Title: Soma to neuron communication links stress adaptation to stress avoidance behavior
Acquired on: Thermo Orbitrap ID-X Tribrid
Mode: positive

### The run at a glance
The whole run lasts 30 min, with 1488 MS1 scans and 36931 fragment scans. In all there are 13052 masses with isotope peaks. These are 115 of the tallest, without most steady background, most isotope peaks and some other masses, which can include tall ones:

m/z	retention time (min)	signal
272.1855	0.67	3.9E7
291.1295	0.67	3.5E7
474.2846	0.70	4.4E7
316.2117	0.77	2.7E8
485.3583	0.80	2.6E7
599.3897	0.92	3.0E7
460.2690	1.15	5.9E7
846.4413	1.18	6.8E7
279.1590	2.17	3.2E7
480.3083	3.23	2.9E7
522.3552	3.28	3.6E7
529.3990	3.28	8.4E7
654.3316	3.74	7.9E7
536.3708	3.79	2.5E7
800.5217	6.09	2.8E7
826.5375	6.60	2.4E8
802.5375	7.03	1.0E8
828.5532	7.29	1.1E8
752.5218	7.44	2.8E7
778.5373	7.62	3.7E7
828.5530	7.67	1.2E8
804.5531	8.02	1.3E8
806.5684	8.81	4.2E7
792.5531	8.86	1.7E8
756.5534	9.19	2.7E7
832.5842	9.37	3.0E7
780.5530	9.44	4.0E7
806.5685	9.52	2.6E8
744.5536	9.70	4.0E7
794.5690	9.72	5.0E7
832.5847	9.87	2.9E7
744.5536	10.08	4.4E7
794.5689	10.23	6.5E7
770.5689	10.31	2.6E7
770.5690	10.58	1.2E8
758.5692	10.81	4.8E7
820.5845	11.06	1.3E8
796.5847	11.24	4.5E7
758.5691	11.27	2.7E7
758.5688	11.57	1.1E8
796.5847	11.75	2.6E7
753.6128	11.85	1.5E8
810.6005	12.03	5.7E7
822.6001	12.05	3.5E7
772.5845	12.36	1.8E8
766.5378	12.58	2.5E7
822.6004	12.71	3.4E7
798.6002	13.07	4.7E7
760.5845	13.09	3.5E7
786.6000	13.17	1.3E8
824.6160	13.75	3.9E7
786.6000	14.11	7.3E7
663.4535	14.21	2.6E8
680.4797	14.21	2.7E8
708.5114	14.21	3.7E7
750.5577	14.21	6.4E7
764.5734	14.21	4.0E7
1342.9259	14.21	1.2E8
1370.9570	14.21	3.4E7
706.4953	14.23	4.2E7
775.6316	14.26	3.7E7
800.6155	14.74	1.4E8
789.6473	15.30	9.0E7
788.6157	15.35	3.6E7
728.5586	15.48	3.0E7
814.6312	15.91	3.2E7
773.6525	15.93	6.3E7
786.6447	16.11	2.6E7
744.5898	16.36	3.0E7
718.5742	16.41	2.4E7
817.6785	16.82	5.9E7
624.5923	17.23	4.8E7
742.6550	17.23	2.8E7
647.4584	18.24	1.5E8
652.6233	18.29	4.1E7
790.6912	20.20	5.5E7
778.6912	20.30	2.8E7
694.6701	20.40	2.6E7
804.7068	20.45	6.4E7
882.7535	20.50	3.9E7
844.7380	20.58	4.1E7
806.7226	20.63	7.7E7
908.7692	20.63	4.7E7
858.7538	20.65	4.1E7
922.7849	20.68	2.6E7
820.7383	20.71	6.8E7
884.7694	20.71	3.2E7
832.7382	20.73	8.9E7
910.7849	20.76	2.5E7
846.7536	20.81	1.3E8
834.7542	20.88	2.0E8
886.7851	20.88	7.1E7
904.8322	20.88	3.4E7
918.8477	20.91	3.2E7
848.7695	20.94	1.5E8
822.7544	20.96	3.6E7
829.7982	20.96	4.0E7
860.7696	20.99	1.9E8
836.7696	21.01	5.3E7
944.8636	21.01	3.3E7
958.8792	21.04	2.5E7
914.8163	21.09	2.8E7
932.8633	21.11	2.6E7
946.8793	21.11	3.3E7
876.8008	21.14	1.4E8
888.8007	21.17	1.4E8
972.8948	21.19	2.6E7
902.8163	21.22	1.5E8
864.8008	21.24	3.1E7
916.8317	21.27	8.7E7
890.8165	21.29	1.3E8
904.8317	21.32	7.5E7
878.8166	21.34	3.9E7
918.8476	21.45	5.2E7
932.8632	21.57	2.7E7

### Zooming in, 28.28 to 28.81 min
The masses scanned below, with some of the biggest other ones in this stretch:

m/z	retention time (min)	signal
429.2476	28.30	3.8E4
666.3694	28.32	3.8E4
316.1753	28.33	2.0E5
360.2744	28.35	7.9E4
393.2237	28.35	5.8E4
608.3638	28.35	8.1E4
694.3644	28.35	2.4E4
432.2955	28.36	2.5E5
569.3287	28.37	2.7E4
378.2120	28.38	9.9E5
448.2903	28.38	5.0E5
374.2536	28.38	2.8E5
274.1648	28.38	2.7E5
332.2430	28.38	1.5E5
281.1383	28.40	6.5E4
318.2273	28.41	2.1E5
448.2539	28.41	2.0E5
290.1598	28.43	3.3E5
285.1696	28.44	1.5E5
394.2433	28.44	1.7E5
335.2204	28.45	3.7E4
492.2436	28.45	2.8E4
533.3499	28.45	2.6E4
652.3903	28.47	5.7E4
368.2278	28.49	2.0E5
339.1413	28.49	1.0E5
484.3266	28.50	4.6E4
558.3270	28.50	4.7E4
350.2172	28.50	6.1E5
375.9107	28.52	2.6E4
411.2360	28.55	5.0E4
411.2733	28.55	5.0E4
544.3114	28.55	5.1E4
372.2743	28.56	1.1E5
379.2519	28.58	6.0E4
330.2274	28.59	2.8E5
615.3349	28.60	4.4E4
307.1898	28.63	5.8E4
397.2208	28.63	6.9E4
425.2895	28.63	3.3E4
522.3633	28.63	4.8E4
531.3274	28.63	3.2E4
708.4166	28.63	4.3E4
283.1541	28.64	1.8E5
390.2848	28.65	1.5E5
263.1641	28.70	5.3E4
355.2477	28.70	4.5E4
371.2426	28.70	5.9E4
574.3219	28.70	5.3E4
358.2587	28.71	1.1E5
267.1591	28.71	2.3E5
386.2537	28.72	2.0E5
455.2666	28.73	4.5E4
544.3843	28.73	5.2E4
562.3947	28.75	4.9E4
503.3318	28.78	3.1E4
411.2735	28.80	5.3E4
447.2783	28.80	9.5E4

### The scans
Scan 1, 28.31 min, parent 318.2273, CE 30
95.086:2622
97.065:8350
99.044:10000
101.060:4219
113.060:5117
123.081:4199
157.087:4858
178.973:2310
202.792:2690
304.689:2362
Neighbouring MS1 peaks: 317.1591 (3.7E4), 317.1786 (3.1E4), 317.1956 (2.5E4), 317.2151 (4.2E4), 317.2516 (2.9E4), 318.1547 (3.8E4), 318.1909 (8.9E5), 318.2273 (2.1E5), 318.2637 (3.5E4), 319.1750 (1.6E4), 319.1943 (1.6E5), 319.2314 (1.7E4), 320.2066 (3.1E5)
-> Ion formula probably C16H32NO5+. The spectrum may be mixed.
Peak formulas, by exact mass: 113.060: C6H9O2+; 101.060: C5H9O2+; 99.044: C5H7O2+; 97.065: C6H9O+; 95.086: C7H11+

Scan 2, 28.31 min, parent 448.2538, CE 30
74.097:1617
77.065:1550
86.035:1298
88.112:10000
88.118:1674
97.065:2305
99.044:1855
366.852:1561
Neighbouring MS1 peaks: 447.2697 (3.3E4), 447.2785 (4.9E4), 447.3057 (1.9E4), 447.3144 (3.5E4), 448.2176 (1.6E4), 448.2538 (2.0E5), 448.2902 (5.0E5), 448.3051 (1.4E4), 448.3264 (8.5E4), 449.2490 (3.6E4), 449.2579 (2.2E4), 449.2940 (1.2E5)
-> By mass alone: 99.044 C5H7O2+, 97.065 C6H9O+, 88.112 C5H14N+, 74.097 C4H12N+. The spectrum may be mixed.

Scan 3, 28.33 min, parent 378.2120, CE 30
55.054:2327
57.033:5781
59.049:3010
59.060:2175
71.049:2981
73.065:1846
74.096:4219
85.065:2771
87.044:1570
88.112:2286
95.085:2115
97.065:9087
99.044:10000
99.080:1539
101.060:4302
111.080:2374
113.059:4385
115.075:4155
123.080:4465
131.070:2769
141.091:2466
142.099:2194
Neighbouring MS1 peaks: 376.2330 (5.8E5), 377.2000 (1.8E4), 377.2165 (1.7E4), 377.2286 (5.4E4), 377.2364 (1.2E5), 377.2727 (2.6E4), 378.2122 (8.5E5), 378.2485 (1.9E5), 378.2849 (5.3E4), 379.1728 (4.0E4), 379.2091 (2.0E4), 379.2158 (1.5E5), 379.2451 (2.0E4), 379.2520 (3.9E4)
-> Ion formula C17H32NO8+; adduct and structure open. A better scan would help confirm this.
Peak formulas, by exact mass: 141.091: C8H13O2+; 131.070: C6H11O3+; 123.080: C8H11O+; 115.075: C6H11O2+; 113.059: C6H9O2+; 111.080: C7H11O+; 101.060: C5H9O2+; 99.080: C6H11O+; 99.044: C5H7O2+; 97.065: C6H9O+; 95.085: C7H11+; 87.044: C4H7O2+; 85.065: C5H9O+; 73.065: C4H9O+; 71.049: C4H7O+; 59.049: C3H7O+; 57.033: C3H5O+; 55.054: C4H7+

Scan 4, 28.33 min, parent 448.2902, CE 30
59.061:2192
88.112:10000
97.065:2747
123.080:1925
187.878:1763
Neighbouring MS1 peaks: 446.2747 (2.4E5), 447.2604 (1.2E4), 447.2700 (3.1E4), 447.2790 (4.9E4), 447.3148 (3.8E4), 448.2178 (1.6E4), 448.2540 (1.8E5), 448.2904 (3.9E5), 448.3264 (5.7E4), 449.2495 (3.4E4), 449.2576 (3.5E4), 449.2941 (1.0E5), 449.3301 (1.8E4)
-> By mass alone: 123.080 C8H11O+, 97.065 C6H9O+, 88.112 C5H14N+, 59.061 C2H7N2+.

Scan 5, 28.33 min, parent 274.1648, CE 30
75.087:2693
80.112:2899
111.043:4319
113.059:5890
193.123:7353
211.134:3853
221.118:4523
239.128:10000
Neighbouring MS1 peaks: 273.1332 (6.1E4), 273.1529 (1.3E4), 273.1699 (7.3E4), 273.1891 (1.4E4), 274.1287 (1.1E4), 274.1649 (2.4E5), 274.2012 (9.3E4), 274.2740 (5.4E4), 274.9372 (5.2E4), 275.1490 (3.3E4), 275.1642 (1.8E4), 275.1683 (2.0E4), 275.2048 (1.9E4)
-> Ion formula C13H24NO5+; adduct and structure open. A better scan would help confirm this.

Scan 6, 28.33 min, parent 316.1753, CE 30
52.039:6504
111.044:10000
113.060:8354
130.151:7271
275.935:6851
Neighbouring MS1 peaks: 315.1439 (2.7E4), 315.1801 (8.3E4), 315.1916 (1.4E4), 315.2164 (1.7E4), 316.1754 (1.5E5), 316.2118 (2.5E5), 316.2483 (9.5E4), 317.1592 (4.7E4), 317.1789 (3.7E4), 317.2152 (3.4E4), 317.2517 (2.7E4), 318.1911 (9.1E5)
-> Ion formula probably C15H26NO6+. The spectrum may be mixed.

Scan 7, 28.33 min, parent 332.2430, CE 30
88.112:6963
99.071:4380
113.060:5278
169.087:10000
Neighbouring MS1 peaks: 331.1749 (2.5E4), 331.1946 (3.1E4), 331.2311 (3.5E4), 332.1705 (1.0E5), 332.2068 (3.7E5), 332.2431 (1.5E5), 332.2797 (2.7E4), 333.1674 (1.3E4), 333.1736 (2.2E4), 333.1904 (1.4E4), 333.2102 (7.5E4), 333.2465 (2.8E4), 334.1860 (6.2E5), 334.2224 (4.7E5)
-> Ion formula probably C17H34NO5+. A better scan would help confirm this. The spectrum may be mixed.

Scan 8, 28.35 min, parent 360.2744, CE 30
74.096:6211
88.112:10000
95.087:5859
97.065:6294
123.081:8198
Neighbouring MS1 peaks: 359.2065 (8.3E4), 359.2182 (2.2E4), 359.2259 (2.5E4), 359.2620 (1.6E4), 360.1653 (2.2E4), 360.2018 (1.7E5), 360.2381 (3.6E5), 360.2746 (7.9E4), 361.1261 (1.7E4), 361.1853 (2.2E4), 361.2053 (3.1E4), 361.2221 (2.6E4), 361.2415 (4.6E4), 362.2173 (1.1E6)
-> Ion formula C19H38NO5+; adduct and structure open.
Peak formulas, by exact mass: 123.081: C8H11O+; 97.065: C6H9O+; 88.112: C5H14N+; 74.096: C4H12N+

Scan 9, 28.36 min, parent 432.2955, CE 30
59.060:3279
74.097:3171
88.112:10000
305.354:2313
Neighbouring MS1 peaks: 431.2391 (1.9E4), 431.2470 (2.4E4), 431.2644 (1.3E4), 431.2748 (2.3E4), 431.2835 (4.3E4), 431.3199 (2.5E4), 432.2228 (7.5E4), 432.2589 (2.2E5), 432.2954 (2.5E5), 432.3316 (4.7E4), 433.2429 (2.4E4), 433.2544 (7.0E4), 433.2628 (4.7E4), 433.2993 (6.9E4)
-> Ion formula probably C22H42NO7+. A better scan would help confirm this. The spectrum may be mixed.
Peak formulas, by exact mass: 88.112: C5H14N+; 74.097: C4H12N+

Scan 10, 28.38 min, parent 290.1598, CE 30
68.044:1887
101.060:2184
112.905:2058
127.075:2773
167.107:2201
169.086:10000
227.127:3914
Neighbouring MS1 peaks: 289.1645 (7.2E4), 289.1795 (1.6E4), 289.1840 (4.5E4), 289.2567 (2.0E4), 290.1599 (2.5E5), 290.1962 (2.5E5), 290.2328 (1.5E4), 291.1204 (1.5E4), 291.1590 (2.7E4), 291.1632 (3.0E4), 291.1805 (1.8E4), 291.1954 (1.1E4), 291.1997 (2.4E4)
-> C13H24NO6+; most likely C13H20O6 as [M+NH4]+. No structure assigned. The spectrum may be mixed.
Peak formulas, by exact mass: 227.127: C12H19O4+; 169.086: C9H13O3+; 127.075: C7H11O2+; 101.060: C5H9O2+

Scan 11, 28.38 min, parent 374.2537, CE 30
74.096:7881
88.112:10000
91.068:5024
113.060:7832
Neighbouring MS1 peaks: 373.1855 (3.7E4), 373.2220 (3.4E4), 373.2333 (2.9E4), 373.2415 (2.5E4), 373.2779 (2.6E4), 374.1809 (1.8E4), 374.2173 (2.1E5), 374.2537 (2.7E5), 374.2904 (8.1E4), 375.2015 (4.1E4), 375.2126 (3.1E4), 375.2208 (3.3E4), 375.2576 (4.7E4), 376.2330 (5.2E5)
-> Ion formula probably C19H36NO6+. The spectrum may be mixed.
Peak formulas, by exact mass: 113.060: C6H9O2+; 88.112: C5H14N+; 74.096: C4H12N+

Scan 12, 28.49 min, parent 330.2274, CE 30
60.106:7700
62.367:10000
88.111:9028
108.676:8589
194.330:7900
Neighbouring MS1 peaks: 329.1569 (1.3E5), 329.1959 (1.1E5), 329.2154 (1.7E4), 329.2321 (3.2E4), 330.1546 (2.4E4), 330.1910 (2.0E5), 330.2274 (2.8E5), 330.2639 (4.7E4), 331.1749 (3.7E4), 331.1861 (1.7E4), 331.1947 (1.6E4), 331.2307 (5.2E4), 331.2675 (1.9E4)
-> Ion formula C17H32NO5+; adduct and structure open. A better scan would help confirm this. Some main peaks are unassigned, so the spectrum may be mixed. The spectrum may be mixed.

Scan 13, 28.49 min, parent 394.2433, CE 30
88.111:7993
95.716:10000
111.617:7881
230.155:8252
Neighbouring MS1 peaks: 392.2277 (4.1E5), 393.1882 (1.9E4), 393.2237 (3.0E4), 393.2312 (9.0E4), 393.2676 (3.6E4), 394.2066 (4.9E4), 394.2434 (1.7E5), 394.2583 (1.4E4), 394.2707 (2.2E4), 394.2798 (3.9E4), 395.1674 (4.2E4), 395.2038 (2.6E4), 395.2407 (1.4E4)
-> Ion formula probably C18H36NO8+. This ion alone may not settle the call. Some main peaks are unassigned, so the spectrum may be mixed.

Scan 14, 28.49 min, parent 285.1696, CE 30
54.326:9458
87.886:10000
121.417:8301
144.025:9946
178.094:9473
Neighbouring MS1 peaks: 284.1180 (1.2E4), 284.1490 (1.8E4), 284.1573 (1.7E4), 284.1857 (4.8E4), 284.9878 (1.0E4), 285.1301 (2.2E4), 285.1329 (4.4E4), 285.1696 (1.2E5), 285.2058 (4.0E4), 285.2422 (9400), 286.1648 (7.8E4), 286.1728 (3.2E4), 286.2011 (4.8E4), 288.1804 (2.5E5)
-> Ion formula C15H25O5+; adduct and structure open. This ion alone may not settle the call. Some main peaks are unassigned, so the spectrum may be mixed. The spectrum may be mixed.

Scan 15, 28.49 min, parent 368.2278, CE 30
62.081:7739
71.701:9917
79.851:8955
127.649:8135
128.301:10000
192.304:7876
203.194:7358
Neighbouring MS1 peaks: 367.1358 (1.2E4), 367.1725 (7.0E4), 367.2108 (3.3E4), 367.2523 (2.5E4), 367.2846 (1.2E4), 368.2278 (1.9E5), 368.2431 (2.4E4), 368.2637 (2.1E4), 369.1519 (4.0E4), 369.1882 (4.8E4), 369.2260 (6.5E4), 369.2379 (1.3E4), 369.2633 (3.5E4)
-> Ion formula probably C16H34NO8+. This ion alone may not settle the call. Some main peaks are unassigned, so the spectrum may be mixed.

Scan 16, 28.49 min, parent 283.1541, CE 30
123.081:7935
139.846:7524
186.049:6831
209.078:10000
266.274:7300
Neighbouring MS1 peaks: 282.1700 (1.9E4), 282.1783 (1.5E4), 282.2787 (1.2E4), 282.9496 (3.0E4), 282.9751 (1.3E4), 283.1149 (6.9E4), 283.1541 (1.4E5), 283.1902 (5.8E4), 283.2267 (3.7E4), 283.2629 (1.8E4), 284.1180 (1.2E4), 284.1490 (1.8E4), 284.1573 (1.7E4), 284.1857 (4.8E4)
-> Ion formula probably C15H23O5+. This ion alone may not settle the call. Some main peaks are unassigned, so the spectrum may be mixed. The spectrum may be mixed.

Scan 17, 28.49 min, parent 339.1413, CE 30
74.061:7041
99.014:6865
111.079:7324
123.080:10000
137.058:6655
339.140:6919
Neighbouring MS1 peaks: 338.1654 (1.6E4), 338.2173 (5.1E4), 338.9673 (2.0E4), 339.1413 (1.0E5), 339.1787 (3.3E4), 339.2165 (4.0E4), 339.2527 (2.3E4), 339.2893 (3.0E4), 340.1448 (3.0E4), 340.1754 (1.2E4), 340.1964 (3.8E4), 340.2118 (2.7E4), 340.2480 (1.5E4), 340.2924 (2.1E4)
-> C15H24NaO7+; most likely C15H24O7 as [M+Na]+. No structure assigned. This ion alone may not settle the call. The spectrum may be mixed.
Peak formulas, by exact mass: 339.140: precursor; 137.058: C6H10NaO2+; 123.080: C8H11O+; 111.079: C5H12NaO+

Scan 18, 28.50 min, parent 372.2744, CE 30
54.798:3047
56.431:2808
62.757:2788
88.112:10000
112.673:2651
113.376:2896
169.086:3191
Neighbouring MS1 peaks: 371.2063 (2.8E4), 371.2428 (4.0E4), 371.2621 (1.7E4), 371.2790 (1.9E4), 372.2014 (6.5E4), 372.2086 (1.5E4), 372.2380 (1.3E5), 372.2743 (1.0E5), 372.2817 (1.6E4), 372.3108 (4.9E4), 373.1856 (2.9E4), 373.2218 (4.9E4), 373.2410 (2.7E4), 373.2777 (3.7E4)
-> Ion formula C20H38NO5+; adduct and structure open. Some main peaks are unassigned, so the spectrum may be mixed. The spectrum may be mixed.

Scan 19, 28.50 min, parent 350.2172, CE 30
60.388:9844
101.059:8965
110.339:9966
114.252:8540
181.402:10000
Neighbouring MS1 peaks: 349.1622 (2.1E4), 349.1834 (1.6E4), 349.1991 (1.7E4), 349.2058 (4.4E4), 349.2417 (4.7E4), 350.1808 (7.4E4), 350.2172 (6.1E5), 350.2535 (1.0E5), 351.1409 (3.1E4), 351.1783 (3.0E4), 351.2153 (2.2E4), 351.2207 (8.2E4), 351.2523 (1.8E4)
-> Ion formula C16H32NO7+; adduct and structure open. A better scan would help confirm this. Some main peaks are unassigned, so the spectrum may be mixed.

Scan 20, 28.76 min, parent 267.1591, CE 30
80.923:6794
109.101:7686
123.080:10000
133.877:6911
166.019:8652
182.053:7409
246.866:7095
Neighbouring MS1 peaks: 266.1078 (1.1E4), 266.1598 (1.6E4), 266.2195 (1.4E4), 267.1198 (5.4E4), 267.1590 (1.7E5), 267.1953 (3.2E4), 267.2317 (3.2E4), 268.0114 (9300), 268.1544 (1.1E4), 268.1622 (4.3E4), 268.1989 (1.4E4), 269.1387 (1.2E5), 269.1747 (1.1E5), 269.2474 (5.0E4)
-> Ion formula probably C15H23O4+. Some main peaks are unassigned, so the spectrum may be mixed.

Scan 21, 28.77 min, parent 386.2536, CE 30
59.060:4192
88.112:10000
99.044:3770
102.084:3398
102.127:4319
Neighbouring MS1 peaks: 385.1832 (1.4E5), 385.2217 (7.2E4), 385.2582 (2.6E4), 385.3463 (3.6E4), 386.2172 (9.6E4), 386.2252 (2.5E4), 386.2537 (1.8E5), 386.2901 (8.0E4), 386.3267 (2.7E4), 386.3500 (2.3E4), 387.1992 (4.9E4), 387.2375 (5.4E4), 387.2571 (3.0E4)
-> Ion formula probably C20H36NO6+. A better scan would help confirm this. The spectrum may be mixed.
Peak formulas, by exact mass: 102.127: C6H16N+; 99.044: C5H7O2+; 88.112: C5H14N+

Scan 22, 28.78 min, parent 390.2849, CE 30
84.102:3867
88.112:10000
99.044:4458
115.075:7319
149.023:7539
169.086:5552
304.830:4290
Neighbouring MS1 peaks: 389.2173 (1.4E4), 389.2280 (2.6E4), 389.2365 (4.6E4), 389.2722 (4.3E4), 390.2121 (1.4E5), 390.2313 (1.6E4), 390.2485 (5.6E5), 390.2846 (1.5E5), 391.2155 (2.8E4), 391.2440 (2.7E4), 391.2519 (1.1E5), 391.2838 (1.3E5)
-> Ion formula probably C20H40NO6+. A better scan would help confirm this. The spectrum may be mixed.
Peak formulas, by exact mass: 169.086: C9H13O3+; 149.023: C8H5O3+; 115.075: C6H11O2+; 99.044: C5H7O2+; 88.112: C5H14N+

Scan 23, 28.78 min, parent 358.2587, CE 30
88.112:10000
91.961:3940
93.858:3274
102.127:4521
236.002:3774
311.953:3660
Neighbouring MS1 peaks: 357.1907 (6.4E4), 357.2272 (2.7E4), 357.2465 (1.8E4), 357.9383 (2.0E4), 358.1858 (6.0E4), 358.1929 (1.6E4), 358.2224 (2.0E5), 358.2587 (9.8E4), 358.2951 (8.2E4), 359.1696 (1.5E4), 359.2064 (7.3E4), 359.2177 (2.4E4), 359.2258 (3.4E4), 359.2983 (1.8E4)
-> Ion formula probably C19H36NO5+. A better scan would help confirm this. Some main peaks are unassigned, so the spectrum may be mixed. The spectrum may be mixed.

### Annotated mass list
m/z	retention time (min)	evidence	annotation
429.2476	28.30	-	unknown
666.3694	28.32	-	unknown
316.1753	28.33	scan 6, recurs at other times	tentatively C15H26NO6+ (the spectrum may be mixed) (perhaps background, or a peak's tail)
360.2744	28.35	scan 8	C19H38NO5+
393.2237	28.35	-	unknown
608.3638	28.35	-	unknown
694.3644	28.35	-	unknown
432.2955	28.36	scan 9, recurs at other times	tentatively C22H42NO7+ (the spectrum may be mixed) (perhaps background, or a peak's tail)
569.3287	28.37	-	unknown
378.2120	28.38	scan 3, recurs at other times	probably C17H32NO8+ (perhaps background, or a peak's tail)
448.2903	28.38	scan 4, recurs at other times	unknown (perhaps background, or a peak's tail)
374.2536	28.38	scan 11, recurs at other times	tentatively C19H36NO6+ (the spectrum may be mixed) (perhaps background, or a peak's tail)
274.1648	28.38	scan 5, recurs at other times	probably C13H24NO5+ (perhaps background, or a peak's tail)
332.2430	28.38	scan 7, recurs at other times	tentatively C17H34NO5+ (the spectrum may be mixed) (perhaps background, or a peak's tail)
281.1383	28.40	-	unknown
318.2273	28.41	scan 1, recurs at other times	tentatively C16H32NO5+ (the spectrum may be mixed) (perhaps background, or a peak's tail)
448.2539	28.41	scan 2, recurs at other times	unknown (perhaps background, or a peak's tail)
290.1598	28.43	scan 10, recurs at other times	probably C13H20O6 [M+NH4]+ (the spectrum may be mixed) (perhaps background, or a peak's tail)
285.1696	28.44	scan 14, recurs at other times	probably C15H25O5+ (the spectrum may be mixed) (perhaps background, or a peak's tail)
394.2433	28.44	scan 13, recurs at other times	tentatively C18H36NO8+ (the spectrum may be mixed) (perhaps background, or a peak's tail)
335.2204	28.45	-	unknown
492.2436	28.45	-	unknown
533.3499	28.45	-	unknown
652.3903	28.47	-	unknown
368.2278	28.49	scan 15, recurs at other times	tentatively C16H34NO8+ (the spectrum may be mixed) (perhaps background, or a peak's tail)
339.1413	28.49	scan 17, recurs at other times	probably C15H24O7 [M+Na]+ (the spectrum may be mixed) (perhaps background, or a peak's tail)
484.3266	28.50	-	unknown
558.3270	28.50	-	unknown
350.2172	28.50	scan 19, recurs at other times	probably C16H32NO7+ (the spectrum may be mixed) (perhaps background, or a peak's tail)
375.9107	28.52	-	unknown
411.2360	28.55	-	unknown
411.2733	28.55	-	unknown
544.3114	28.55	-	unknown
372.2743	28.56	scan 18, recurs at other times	probably C20H38NO5+ (the spectrum may be mixed) (perhaps background, or a peak's tail)
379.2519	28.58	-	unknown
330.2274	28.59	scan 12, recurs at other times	probably C17H32NO5+ (the spectrum may be mixed) (perhaps background, or a peak's tail)
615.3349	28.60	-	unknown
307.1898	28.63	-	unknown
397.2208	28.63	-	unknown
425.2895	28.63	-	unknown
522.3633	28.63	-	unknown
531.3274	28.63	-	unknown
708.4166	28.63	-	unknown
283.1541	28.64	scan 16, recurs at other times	tentatively C15H23O5+ (the spectrum may be mixed) (perhaps background, or a peak's tail)
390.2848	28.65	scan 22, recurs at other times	tentatively C20H40NO6+ (the spectrum may be mixed) (perhaps background, or a peak's tail)
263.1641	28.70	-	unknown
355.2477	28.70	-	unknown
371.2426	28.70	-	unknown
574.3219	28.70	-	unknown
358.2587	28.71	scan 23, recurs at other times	tentatively C19H36NO5+ (the spectrum may be mixed) (perhaps background, or a peak's tail)
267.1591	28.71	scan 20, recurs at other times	tentatively C15H23O4+ (the spectrum may be mixed) (perhaps background, or a peak's tail)
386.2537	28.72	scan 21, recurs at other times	tentatively C20H36NO6+ (the spectrum may be mixed) (perhaps background, or a peak's tail)
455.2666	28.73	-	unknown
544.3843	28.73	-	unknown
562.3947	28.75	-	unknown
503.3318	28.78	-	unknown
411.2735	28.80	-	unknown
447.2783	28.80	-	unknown